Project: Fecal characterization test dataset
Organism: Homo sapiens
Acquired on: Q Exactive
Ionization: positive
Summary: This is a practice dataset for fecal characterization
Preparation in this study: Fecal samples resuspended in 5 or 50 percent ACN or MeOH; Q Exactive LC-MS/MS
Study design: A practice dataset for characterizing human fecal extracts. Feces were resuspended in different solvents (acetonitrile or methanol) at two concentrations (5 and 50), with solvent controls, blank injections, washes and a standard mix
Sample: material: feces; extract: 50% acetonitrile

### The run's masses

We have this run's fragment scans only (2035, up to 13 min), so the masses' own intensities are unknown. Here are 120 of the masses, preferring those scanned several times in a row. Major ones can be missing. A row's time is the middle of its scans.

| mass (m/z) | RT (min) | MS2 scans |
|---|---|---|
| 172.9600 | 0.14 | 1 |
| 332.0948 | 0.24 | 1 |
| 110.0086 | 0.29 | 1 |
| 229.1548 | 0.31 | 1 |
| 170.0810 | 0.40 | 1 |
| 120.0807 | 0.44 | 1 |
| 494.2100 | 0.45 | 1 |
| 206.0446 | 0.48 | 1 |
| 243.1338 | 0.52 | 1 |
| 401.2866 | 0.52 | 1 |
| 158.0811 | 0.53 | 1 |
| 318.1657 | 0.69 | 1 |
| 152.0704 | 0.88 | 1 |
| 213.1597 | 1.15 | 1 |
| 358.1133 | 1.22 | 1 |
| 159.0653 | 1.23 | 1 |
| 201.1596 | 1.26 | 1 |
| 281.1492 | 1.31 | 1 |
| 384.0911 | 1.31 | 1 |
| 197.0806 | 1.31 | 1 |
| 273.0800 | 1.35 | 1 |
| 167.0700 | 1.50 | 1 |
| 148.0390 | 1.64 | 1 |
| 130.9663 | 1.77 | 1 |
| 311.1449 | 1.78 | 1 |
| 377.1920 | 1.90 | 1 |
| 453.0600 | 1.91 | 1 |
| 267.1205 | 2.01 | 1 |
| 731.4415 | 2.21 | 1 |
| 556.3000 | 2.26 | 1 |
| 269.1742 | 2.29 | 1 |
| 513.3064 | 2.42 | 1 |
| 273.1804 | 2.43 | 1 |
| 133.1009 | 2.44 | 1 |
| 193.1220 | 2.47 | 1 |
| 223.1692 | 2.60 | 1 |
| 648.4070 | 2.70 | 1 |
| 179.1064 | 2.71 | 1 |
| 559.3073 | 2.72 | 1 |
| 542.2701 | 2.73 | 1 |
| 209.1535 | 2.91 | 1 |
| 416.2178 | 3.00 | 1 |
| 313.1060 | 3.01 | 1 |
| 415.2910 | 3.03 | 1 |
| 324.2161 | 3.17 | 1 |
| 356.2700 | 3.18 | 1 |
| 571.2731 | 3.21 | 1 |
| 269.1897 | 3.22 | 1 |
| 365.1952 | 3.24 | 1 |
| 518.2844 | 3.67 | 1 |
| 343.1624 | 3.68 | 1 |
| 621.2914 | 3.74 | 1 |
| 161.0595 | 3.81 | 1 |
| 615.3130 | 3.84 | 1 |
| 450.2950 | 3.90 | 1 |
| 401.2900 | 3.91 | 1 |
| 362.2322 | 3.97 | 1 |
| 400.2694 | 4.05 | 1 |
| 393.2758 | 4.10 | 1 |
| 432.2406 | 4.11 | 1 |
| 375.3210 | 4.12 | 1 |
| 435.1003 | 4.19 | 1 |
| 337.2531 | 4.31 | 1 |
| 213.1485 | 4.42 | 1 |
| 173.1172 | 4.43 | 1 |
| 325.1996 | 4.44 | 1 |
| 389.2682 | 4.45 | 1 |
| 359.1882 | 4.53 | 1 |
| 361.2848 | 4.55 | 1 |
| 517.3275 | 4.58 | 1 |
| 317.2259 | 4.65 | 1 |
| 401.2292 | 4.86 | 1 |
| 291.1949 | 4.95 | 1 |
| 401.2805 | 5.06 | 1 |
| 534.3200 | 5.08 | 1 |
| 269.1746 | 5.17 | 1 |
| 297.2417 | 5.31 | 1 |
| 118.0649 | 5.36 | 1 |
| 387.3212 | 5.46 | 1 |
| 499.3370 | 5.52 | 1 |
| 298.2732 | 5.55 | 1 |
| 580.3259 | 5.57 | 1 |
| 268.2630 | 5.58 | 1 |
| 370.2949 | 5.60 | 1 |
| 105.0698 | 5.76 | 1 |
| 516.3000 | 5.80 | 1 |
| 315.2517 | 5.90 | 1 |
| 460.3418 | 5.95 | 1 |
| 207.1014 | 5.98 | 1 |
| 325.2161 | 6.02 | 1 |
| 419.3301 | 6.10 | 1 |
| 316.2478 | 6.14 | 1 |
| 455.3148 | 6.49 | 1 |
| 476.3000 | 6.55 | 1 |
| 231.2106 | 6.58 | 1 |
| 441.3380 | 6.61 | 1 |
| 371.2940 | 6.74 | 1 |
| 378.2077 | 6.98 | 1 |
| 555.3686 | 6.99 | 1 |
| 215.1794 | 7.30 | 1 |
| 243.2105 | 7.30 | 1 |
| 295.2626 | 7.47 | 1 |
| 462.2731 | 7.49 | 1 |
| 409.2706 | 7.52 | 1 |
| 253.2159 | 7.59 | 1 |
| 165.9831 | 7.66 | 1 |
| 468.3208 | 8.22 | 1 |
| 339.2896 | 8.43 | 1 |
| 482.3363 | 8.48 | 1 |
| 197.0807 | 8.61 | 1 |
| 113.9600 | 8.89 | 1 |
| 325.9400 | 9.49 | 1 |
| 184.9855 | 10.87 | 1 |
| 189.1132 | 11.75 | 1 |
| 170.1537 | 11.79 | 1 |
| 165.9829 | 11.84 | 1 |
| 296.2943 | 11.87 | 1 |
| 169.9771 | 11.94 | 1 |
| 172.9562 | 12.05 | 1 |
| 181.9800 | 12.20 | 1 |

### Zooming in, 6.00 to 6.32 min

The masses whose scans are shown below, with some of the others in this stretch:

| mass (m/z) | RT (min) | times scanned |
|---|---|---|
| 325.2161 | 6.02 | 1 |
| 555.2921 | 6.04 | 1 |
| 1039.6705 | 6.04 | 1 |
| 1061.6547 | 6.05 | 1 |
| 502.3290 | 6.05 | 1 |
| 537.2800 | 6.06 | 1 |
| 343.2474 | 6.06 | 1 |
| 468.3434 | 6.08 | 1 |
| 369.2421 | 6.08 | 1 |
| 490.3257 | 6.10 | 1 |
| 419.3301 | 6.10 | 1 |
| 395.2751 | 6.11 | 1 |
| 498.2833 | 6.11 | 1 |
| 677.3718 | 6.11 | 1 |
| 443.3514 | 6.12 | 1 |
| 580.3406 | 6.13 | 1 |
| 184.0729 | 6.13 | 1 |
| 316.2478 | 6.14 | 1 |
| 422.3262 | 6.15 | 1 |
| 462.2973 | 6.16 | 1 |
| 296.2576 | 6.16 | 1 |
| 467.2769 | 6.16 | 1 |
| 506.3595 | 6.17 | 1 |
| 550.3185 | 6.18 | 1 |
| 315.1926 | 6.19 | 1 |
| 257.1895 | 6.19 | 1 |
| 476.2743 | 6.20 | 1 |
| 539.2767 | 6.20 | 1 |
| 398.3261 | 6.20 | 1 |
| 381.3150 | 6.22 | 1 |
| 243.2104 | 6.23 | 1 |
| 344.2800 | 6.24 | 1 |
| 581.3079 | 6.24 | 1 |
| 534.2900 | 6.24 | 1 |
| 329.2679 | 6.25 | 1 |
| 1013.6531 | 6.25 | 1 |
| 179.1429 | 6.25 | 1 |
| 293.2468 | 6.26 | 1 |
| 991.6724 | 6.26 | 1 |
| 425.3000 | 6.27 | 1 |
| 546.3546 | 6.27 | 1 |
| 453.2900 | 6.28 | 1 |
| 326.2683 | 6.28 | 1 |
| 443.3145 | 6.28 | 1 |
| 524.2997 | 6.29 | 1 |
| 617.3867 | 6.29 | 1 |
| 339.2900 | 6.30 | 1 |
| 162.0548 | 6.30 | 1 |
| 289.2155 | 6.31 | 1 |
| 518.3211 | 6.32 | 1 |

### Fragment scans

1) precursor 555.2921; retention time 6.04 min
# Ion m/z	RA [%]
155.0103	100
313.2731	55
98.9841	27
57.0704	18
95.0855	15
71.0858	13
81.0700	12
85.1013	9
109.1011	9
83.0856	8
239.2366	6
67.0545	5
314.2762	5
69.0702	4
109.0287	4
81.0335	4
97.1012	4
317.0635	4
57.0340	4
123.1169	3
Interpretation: Likely the lipid LPI 16:0 (C25H49O12P, [M+H-H2O]+).
Peak formulas, by exact mass: 57.0704 = C4H9+; 67.0545 = C5H7+; 69.0702 = C5H9+; 71.0858 = C5H11+; 81.0335 = C5H5O+; 81.0700 = C6H9+; 83.0856 = C6H11+; 85.1013 = C6H13+; 95.0855 = C7H11+; 98.9841 = H4O4P+; 109.0287 = C6H5O2+; 109.1011 = C8H13+; 155.0103 = C3H8O5P+; 239.2366 = C16H31O+; 313.2731 = C19H37O3+

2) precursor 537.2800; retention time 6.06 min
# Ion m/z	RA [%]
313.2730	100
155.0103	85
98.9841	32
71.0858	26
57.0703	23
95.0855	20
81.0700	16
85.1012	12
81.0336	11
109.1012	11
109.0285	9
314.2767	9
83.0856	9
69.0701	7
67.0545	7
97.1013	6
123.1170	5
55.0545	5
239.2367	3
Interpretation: Elutes with scan 1, and together they fit one molecule, C25H49O12P, as [M+H-H2O]+ there and [M+H-2H2O]+ here. That would make the ion C25H46O10P+.
Peak formulas, by exact mass: 55.0545 = C4H7+; 57.0703 = C4H9+; 67.0545 = C5H7+; 69.0701 = C5H9+; 71.0858 = C5H11+; 81.0336 = C5H5O+; 81.0700 = C6H9+; 83.0856 = C6H11+; 85.1012 = C6H13+; 95.0855 = C7H11+; 97.1013 = C7H13+; 98.9841 = H4O4P+; 109.0285 = C6H5O2+; 109.1012 = C8H13+; 123.1170 = C9H15+; 155.0103 = C3H8O5P+; 313.2730 = C19H37O3+

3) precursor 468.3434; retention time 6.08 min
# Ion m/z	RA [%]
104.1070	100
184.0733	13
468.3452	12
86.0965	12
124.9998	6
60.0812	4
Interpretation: Likely the lipid LPC O-15:0 (C23H50NO6P, [M+H]+).
Peak formulas, by exact mass: 86.0965 = C5H12N+; 104.1070 = C5H14NO+; 124.9998 = C2H6O4P+; 184.0733 = C5H15NO4P+; 468.3452 = precursor

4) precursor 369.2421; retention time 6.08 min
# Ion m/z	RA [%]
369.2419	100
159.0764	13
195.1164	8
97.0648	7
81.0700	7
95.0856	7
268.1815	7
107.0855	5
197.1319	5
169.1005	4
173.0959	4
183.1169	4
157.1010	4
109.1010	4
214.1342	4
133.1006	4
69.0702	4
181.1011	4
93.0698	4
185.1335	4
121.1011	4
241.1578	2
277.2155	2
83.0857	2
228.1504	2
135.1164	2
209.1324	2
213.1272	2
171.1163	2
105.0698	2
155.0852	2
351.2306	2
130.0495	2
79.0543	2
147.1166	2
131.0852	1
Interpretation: Ion formula C24H33O3+; adduct and structure open.
Peak formulas, by exact mass: 69.0702 = C5H9+; 79.0543 = C6H7+; 81.0700 = C6H9+; 83.0857 = C6H11+; 93.0698 = C7H9+; 95.0856 = C7H11+; 97.0648 = C6H9O+; 105.0698 = C8H9+; 107.0855 = C8H11+; 109.1010 = C8H13+; 121.1011 = C9H13+; 131.0852 = C10H11+; 133.1006 = C10H13+; 135.1164 = C10H15+; 147.1166 = C11H15+; 155.0852 = C12H11+; 157.1010 = C12H13+; 169.1005 = C13H13+; 171.1163 = C13H15+ (loss of C11H18O3); 173.0959 = C12H13O+ (loss of C12H20O2); 181.1011 = C14H13+ (loss of C10H20O3); 183.1169 = C14H15+ (loss of C10H18O3); 195.1164 = C15H15+ (loss of C9H18O3); 197.1319 = C15H17+ (loss of C9H16O3); 209.1324 = C16H17+ (loss of C8H16O3); 213.1272 = C15H17O+ (loss of C9H16O2); 214.1342 = C15H18O+•; 228.1504 = C16H20O+•; 241.1578 = C17H21O+ (loss of C7H12O2); 268.1815 = C19H24O+•; 277.2155 = C18H29O2+ (loss of C6H4O); 351.2306 = C24H31O2+ (loss of H2O); 369.2419 = precursor

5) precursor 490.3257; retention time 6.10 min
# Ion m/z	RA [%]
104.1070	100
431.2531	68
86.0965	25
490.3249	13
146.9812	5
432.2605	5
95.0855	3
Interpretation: Comes out with scan 3, and together they fit one molecule, C23H50NO6P, as [M+H]+ there and [M+Na]+ here. Likely the lipid LPC O-15:0 (C23H50NO6P, [M+Na]+).
Peak formulas, by exact mass: 86.0965 = C5H12N+; 104.1070 = C5H14NO+; 146.9812 = C2H5NaO4P+; 431.2531 = C20H41NaO6P+ (loss of C3H9N); 490.3249 = precursor

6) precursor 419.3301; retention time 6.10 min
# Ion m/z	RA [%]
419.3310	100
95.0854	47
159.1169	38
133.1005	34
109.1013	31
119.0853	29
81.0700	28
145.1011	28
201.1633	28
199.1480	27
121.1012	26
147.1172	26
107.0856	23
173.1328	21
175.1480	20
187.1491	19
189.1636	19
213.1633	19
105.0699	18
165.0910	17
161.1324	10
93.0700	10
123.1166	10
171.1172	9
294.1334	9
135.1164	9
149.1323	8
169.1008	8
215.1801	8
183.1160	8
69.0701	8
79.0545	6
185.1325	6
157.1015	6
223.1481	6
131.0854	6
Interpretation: Tentative composition C30H43O+.
Peak formulas, by exact mass: 69.0701 = C5H9+; 79.0545 = C6H7+; 81.0700 = C6H9+; 93.0700 = C7H9+; 95.0854 = C7H11+; 105.0699 = C8H9+; 107.0856 = C8H11+; 109.1013 = C8H13+; 119.0853 = C9H11+; 121.1012 = C9H13+; 123.1166 = C9H15+; 131.0854 = C10H11+; 133.1005 = C10H13+; 135.1164 = C10H15+; 145.1011 = C11H13+; 147.1172 = C11H15+; 149.1323 = C11H17+; 157.1015 = C12H13+; 159.1169 = C12H15+; 161.1324 = C12H17+; 169.1008 = C13H13+; 171.1172 = C13H15+; 173.1328 = C13H17+; 175.1480 = C13H19+; 183.1160 = C14H15+; 185.1325 = C14H17+; 187.1491 = C14H19+; 189.1636 = C14H21+; 199.1480 = C15H19+; 201.1633 = C15H21+; 213.1633 = C16H21+; 215.1801 = C16H23+; 223.1481 = C17H19+ (loss of C13H24O); 419.3310 = precursor

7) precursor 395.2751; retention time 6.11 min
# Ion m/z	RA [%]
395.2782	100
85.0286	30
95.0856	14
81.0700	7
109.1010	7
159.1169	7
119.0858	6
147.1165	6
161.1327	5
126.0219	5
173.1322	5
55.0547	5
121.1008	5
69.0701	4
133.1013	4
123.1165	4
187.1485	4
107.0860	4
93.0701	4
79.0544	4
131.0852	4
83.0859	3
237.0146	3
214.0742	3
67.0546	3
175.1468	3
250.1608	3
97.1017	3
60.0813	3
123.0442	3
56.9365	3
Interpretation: Ranked ion formulas (unconfirmed): C18H39N2O7+ 0.36. By mass alone: 173.1322 C13H17+, 161.1327 C12H17+, 159.1169 C12H15+, 147.1165 C11H15+, 133.1013 C10H13+, 131.0852 C10H11+, 123.1165 C9H15+, 123.0442 C7H7O2+, 121.1008 C9H13+, 119.0858 C9H11+, 109.1010 C8H13+, 107.0860 C8H11+, 97.1017 C7H13+, 95.0856 C7H11+, 93.0701 C7H9+, 85.0286 C4H5O2+, 83.0859 C6H11+, 81.0700 C6H9+, 79.0544 C6H7+, 69.0701 C5H9+, 67.0546 C5H7+, 60.0813 C3H10N+, 55.0547 C4H7+. Commonly read as 85.0286 (the acylcarnitine marker), though other structures fit.

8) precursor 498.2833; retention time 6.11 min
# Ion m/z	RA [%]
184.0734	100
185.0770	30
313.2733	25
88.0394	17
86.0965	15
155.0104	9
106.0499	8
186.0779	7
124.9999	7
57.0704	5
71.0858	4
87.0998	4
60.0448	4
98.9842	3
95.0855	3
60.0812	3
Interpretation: A weak lead: LPS 16:0, C22H44NO9P, [M+H]+.
Peak formulas, by exact mass: 57.0704 = C4H9+; 71.0858 = C5H11+; 86.0965 = C5H12N+; 88.0394 = C3H6NO2+; 106.0499 = C3H8NO3+; 124.9999 = C2H6O4P+; 155.0104 = C3H8O5P+; 184.0734 = C5H15NO4P+; 313.2733 = C19H37O3+ (loss of C3H8NO6P)

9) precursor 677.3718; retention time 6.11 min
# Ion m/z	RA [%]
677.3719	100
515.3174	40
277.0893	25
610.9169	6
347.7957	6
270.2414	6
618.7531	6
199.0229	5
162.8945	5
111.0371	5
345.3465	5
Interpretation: Tentative composition C31H58NaO14+.
Peak formulas, by exact mass: 199.0229 = C8H7O6+; 277.0893 = C9H18NaO8+; 515.3174 = C25H48NaO9+ (loss of C6H10O5); 677.3719 = precursor

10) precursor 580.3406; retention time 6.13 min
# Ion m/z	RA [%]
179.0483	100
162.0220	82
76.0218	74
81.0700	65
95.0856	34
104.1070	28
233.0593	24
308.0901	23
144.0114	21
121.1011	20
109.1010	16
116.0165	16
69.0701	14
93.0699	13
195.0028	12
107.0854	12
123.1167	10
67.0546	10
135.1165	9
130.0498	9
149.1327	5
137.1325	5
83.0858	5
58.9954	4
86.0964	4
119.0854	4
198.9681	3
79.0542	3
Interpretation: Tentative composition C30H50N3O6S+. Likely class: Carboxylic acids and derivatives.
Peak formulas, by exact mass: 58.9954 = C2H3S+; 67.0546 = C5H7+; 69.0701 = C5H9+; 76.0218 = C2H6NS+; 81.0700 = C6H9+; 83.0858 = C6H11+; 86.0964 = C5H12N+; 93.0699 = C7H9+; 95.0856 = C7H11+; 104.1070 = C5H14NO+; 107.0854 = C8H11+; 109.1010 = C8H13+; 116.0165 = C4H6NOS+; 121.1011 = C9H13+; 123.1167 = C9H15+; 130.0498 = C5H8NO3+; 135.1165 = C10H15+; 137.1325 = C10H17+; 144.0114 = C5H6NO2S+; 149.1327 = C11H17+; 162.0220 = C5H8NO3S+; 308.0901 = C10H18N3O6S+

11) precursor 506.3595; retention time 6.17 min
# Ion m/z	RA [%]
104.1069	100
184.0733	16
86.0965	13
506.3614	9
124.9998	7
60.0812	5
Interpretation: Likely the lipid LPC O-18:2 (C26H52NO6P, [M+H]+).
Peak formulas, by exact mass: 60.0812 = C3H10N+; 86.0965 = C5H12N+; 104.1069 = C5H14NO+; 124.9998 = C2H6O4P+; 184.0733 = C5H15NO4P+; 506.3614 = precursor

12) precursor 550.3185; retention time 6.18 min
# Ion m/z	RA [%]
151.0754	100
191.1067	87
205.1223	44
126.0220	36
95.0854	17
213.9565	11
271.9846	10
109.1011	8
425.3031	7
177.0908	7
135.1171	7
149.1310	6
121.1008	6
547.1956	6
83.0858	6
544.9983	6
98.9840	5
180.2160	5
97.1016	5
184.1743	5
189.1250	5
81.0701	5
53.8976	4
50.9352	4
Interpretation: Likely formula C30H47NO6S ([M+H]+, ion C30H48NO6S+). Likely class: Prenol lipids.
Peak formulas, by exact mass: 81.0701 = C6H9+; 83.0858 = C6H11+; 95.0854 = C7H11+; 97.1016 = C7H13+; 109.1011 = C8H13+; 121.1008 = C9H13+; 126.0220 = C2H8NO3S+; 135.1171 = C10H15+; 151.0754 = C9H11O2+; 177.0908 = C11H13O2+; 191.1067 = C12H15O2+; 205.1223 = C13H17O2+

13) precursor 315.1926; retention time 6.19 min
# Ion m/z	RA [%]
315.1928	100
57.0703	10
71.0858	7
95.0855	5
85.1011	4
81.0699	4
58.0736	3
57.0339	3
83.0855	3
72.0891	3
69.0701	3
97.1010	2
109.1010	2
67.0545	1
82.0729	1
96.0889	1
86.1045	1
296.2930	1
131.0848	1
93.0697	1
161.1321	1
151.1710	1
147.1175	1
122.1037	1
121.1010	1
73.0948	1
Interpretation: Likely formula C18H28O3 ([M+Na]+, ion C18H28NaO3+).
Possible structures for C18H28O3 [M+Na]+ (probability): FA 18:4+1O, CCC=CCC1C(=O)C=CC1CCCCCCCC(=O)O 17%; none of these 83%
Peak formulas, by exact mass: 57.0339 = C3H5O+; 57.0703 = C4H9+; 67.0545 = C5H7+; 69.0701 = C5H9+; 71.0858 = C5H11+; 81.0699 = C6H9+; 83.0855 = C6H11+; 85.1011 = C6H13+; 93.0697 = C7H9+; 95.0855 = C7H11+; 97.1010 = C7H13+; 109.1010 = C8H13+; 121.1010 = C9H13+ (loss of C9H15NaO3); 131.0848 = C10H11+ (loss of C8H17NaO3); 147.1175 = C11H15+ (loss of C7H13NaO3); 161.1321 = C12H17+ (loss of C6H11NaO3); 315.1928 = precursor

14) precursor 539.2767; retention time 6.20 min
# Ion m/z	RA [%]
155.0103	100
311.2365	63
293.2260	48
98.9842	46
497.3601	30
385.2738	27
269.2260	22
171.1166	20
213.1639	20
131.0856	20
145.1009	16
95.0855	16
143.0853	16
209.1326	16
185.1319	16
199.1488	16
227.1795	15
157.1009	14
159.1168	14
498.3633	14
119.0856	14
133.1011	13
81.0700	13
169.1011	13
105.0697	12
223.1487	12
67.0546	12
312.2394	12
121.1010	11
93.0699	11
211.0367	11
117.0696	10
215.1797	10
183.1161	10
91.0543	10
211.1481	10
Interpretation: Ranked ion formulas (unconfirmed): C28H44O8P+ 0.20. By mass alone: 171.1166 C13H15+, 169.1011 C13H13+, 159.1168 C12H15+, 157.1009 C12H13+, 145.1009 C11H13+, 143.0853 C11H11+, 133.1011 C10H13+, 131.0856 C10H11+, 121.1010 C9H13+, 119.0856 C9H11+, 117.0696 C9H9+, 105.0697 C8H9+, 95.0855 C7H11+, 93.0699 C7H9+, 91.0543 C7H7+, 81.0700 C6H9+, 67.0546 C5H7+.

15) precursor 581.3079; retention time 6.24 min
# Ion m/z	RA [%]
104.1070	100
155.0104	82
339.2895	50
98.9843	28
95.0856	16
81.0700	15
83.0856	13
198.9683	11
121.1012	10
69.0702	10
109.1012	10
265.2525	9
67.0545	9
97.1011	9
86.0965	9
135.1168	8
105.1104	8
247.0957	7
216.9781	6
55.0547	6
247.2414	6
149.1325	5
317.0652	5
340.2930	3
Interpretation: Ion formula C27H50O11P+; adduct and structure open. Likely class: Glycerophospholipids.
Peak formulas, by exact mass: 55.0547 = C4H7+; 67.0545 = C5H7+; 69.0702 = C5H9+; 81.0700 = C6H9+; 83.0856 = C6H11+; 95.0856 = C7H11+; 97.1011 = C7H13+; 98.9843 = H4O4P+; 109.1012 = C8H13+; 121.1012 = C9H13+; 135.1168 = C10H15+; 149.1325 = C11H17+; 155.0104 = C3H8O5P+; 247.0957 = C14H15O4+; 247.2414 = C18H31+; 265.2525 = C18H33O+; 339.2895 = C21H39O3+

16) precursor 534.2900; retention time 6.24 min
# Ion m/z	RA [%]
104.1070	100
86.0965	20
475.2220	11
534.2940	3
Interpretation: Ranked ion formulas (unconfirmed): C25H44NO11+ 0.72. By mass alone: 104.1070 C5H14NO+, 86.0965 C5H12N+. Commonly read as 104.1070 (choline), 86.0965 (leucine or isoleucine immonium), though other structures fit.

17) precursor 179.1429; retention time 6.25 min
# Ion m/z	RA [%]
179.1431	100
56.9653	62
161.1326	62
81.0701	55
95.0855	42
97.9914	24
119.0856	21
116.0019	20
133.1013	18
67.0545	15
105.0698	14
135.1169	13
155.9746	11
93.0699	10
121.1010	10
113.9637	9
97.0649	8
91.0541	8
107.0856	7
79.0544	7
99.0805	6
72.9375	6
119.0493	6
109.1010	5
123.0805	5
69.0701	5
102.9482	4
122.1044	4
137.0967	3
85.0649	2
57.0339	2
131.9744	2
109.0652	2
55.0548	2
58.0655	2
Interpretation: Ion formula C12H19O+; adduct and structure open.
Possible structures for C12H18O [M+H]+ (probability): 2-cyclohexylidenecyclohexan-1-one, O=C1CCCCC1=C1CCCCC1 22%; dodeca-2,4,6-trienal, CCCCCC=CC=CC=CC=O 5%; none of these 73%
Peak formulas, by exact mass: 67.0545 = C5H7+ (loss of C7H12O); 69.0701 = C5H9+ (loss of C7H10O); 79.0544 = C6H7+ (loss of C6H12O); 81.0701 = C6H9+ (loss of C6H10O); 91.0541 = C7H7+ (loss of C5H12O); 93.0699 = C7H9+ (loss of C5H10O); 95.0855 = C7H11+ (loss of C5H8O); 97.0649 = C6H9O+ (loss of C6H10); 99.0805 = C6H11O+ (loss of C6H8); 105.0698 = C8H9+ (loss of C4H10O); 107.0856 = C8H11+ (loss of C4H8O); 109.1010 = C8H13+ (loss of C4H6O); 119.0856 = C9H11+ (loss of C3H8O); 121.1010 = C9H13+ (loss of C3H6O); 123.0805 = C8H11O+ (loss of C4H8); 133.1013 = C10H13+ (loss of C2H6O); 135.1169 = C10H15+ (loss of C2H4O); 137.0967 = C9H13O+ (loss of C3H6); 161.1326 = C12H17+ (loss of H2O); 179.1431 = precursor

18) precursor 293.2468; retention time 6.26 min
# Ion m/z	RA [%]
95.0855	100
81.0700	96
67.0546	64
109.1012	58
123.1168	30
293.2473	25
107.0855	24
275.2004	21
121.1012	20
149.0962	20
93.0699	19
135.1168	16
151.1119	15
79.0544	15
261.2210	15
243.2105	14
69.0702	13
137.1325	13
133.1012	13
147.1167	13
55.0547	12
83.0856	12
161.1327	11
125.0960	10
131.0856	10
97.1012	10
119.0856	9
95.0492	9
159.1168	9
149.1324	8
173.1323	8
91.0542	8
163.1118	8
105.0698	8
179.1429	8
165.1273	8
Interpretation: A weak lead: FA 18:3 methyl ester, C19H32O2, [M+H]+.
Peak formulas, by exact mass: 55.0547 = C4H7+; 67.0546 = C5H7+; 69.0702 = C5H9+; 79.0544 = C6H7+; 81.0700 = C6H9+; 83.0856 = C6H11+; 91.0542 = C7H7+; 93.0699 = C7H9+; 95.0492 = C6H7O+ (loss of C13H26O); 95.0855 = C7H11+ (loss of C12H22O2); 97.1012 = C7H13+ (loss of C12H20O2); 105.0698 = C8H9+ (loss of C11H24O2); 107.0855 = C8H11+ (loss of C11H22O2); 109.1012 = C8H13+ (loss of C11H20O2); 119.0856 = C9H11+ (loss of C10H22O2); 121.1012 = C9H13+ (loss of C10H20O2); 123.1168 = C9H15+ (loss of C10H18O2); 125.0960 = C8H13O+ (loss of C11H20O); 131.0856 = C10H11+; 133.1012 = C10H13+ (loss of C9H20O2); 135.1168 = C10H15+ (loss of C9H18O2); 137.1325 = C10H17+ (loss of C9H16O2); 147.1167 = C11H15+ (loss of C8H18O2); 149.0962 = C10H13O+ (loss of C9H20O); 149.1324 = C11H17+ (loss of C8H16O2); 151.1119 = C10H15O+ (loss of C9H18O); 159.1168 = C12H15+; 161.1327 = C12H17+ (loss of C7H16O2); 163.1118 = C11H15O+ (loss of C8H18O); 165.1273 = C11H17O+ (loss of C8H16O); 179.1429 = C12H19O+ (loss of C7H14O); 243.2105 = C18H27+; 261.2210 = C18H29O+ (loss of CH4O); 293.2473 = precursor

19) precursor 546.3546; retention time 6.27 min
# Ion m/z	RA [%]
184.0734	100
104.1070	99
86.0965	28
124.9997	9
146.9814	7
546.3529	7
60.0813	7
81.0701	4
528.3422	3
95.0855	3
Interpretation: A weak lead: LPC 20:3, C28H52NO7P, [M+H]+.
Peak formulas, by exact mass: 60.0813 = C3H10N+; 86.0965 = C5H12N+; 104.1070 = C5H14NO+; 124.9997 = C2H6O4P+; 184.0734 = C5H15NO4P+; 546.3529 = precursor

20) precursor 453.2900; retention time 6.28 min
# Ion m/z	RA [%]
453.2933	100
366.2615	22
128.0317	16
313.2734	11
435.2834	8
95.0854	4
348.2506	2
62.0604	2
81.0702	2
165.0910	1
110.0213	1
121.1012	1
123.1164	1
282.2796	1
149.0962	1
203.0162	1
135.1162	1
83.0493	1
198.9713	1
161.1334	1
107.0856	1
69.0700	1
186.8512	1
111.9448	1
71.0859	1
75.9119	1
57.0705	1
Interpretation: By mass alone: 149.0962 C10H13O+, 123.1164 C9H15+, 121.1012 C9H13+, 95.0854 C7H11+, 81.0702 C6H9+, 62.0604 C2H8NO+.

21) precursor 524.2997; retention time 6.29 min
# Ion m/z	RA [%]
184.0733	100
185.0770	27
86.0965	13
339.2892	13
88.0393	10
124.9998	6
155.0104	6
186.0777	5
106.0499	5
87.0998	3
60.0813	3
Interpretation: A weak lead: PC 16:1;O, C24H46NO9P, [M+H]+.
Peak formulas, by exact mass: 86.0965 = C5H12N+; 88.0393 = C3H6NO2+; 106.0499 = C3H8NO3+; 124.9998 = C2H6O4P+; 155.0104 = C3H8O5P+; 184.0733 = C5H15NO4P+; 339.2892 = C21H39O3+ (loss of C3H8NO6P)

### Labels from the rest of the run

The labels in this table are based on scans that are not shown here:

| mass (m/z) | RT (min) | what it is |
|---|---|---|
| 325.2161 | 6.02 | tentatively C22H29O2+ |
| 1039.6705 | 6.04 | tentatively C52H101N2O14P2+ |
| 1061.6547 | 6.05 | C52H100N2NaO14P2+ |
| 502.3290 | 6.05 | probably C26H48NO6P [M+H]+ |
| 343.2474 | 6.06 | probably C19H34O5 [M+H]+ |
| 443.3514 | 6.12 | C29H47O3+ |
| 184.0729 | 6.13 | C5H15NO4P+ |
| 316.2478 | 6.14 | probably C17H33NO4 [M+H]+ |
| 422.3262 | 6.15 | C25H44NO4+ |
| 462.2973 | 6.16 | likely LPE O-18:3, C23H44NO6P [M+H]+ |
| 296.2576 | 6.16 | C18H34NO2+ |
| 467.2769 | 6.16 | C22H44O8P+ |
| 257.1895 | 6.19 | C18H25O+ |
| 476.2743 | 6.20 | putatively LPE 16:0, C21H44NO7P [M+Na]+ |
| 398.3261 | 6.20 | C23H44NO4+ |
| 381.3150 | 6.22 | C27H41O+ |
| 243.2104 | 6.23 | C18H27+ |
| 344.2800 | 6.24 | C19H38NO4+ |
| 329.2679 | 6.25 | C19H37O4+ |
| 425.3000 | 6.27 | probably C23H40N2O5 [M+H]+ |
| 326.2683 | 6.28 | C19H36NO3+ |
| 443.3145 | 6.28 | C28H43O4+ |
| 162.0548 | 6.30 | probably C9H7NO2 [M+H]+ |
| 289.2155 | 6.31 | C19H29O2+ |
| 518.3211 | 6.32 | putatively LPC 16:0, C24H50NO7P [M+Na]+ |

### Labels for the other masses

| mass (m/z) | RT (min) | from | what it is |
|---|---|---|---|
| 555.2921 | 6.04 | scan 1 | likely LPI 16:0, C25H49O12P [M+H-H2O]+ |
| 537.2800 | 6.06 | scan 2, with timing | probably [M+H-2H2O]+ of the molecule that gives 555.2921 (likely LPI 16:0) |
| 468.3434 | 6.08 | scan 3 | likely LPC O-15:0, C23H50NO6P [M+H]+ |
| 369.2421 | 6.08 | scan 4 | C24H33O3+ |
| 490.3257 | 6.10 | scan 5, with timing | probably [M+Na]+ of the molecule that gives 468.3434 (likely LPC O-15:0) |
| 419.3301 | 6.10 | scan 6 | tentatively C30H43O+ |
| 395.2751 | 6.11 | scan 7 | unlabelled |
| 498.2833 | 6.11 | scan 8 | tentatively LPS 16:0, C22H44NO9P [M+H]+ |
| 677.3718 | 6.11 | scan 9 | tentatively C31H58NaO14+ |
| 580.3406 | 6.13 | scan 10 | tentatively C30H50N3O6S+ |
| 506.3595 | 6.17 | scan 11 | likely LPC O-18:2, C26H52NO6P [M+H]+ |
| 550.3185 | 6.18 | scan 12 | probably C30H47NO6S [M+H]+ |
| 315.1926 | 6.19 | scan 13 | probably C18H28O3 [M+Na]+ |
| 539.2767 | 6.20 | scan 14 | unlabelled |
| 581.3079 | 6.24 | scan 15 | C27H50O11P+ |
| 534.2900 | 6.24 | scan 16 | unlabelled |
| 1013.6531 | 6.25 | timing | probably [2M+Na]+ of the molecule that gives 518.3211 (putatively LPC 16:0) |
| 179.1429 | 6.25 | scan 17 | C12H19O+ |
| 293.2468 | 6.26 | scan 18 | tentatively FA 18:3 methyl ester, C19H32O2 [M+H]+ |
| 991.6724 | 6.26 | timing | probably [2M+H]+ of the molecule that gives 518.3211 (putatively LPC 16:0) |
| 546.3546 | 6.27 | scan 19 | tentatively LPC 20:3, C28H52NO7P [M+H]+ |
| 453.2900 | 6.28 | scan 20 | unlabelled |
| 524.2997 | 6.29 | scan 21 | tentatively PC 16:1;O, C24H46NO9P [M+H]+ |
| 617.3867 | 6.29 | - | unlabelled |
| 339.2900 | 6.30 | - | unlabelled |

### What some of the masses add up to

- At 6.04 min, 2 masses probably come from one molecule, likely LPI 16:0 (C25H49O12P): 555.2921 [M+H-H2O]+ and 537.2800 [M+H-2H2O]+.
- At 6.08 min, 2 masses probably come from one molecule, likely LPC O-15:0 (C23H50NO6P): 468.3434 [M+H]+ and 490.3257 [M+Na]+.
- At 6.32 min, 3 masses probably come from one molecule, putatively LPC 16:0 (C24H50NO7P): 518.3211 [M+Na]+, 991.6724 [2M+H]+ and 1013.6531 [2M+Na]+.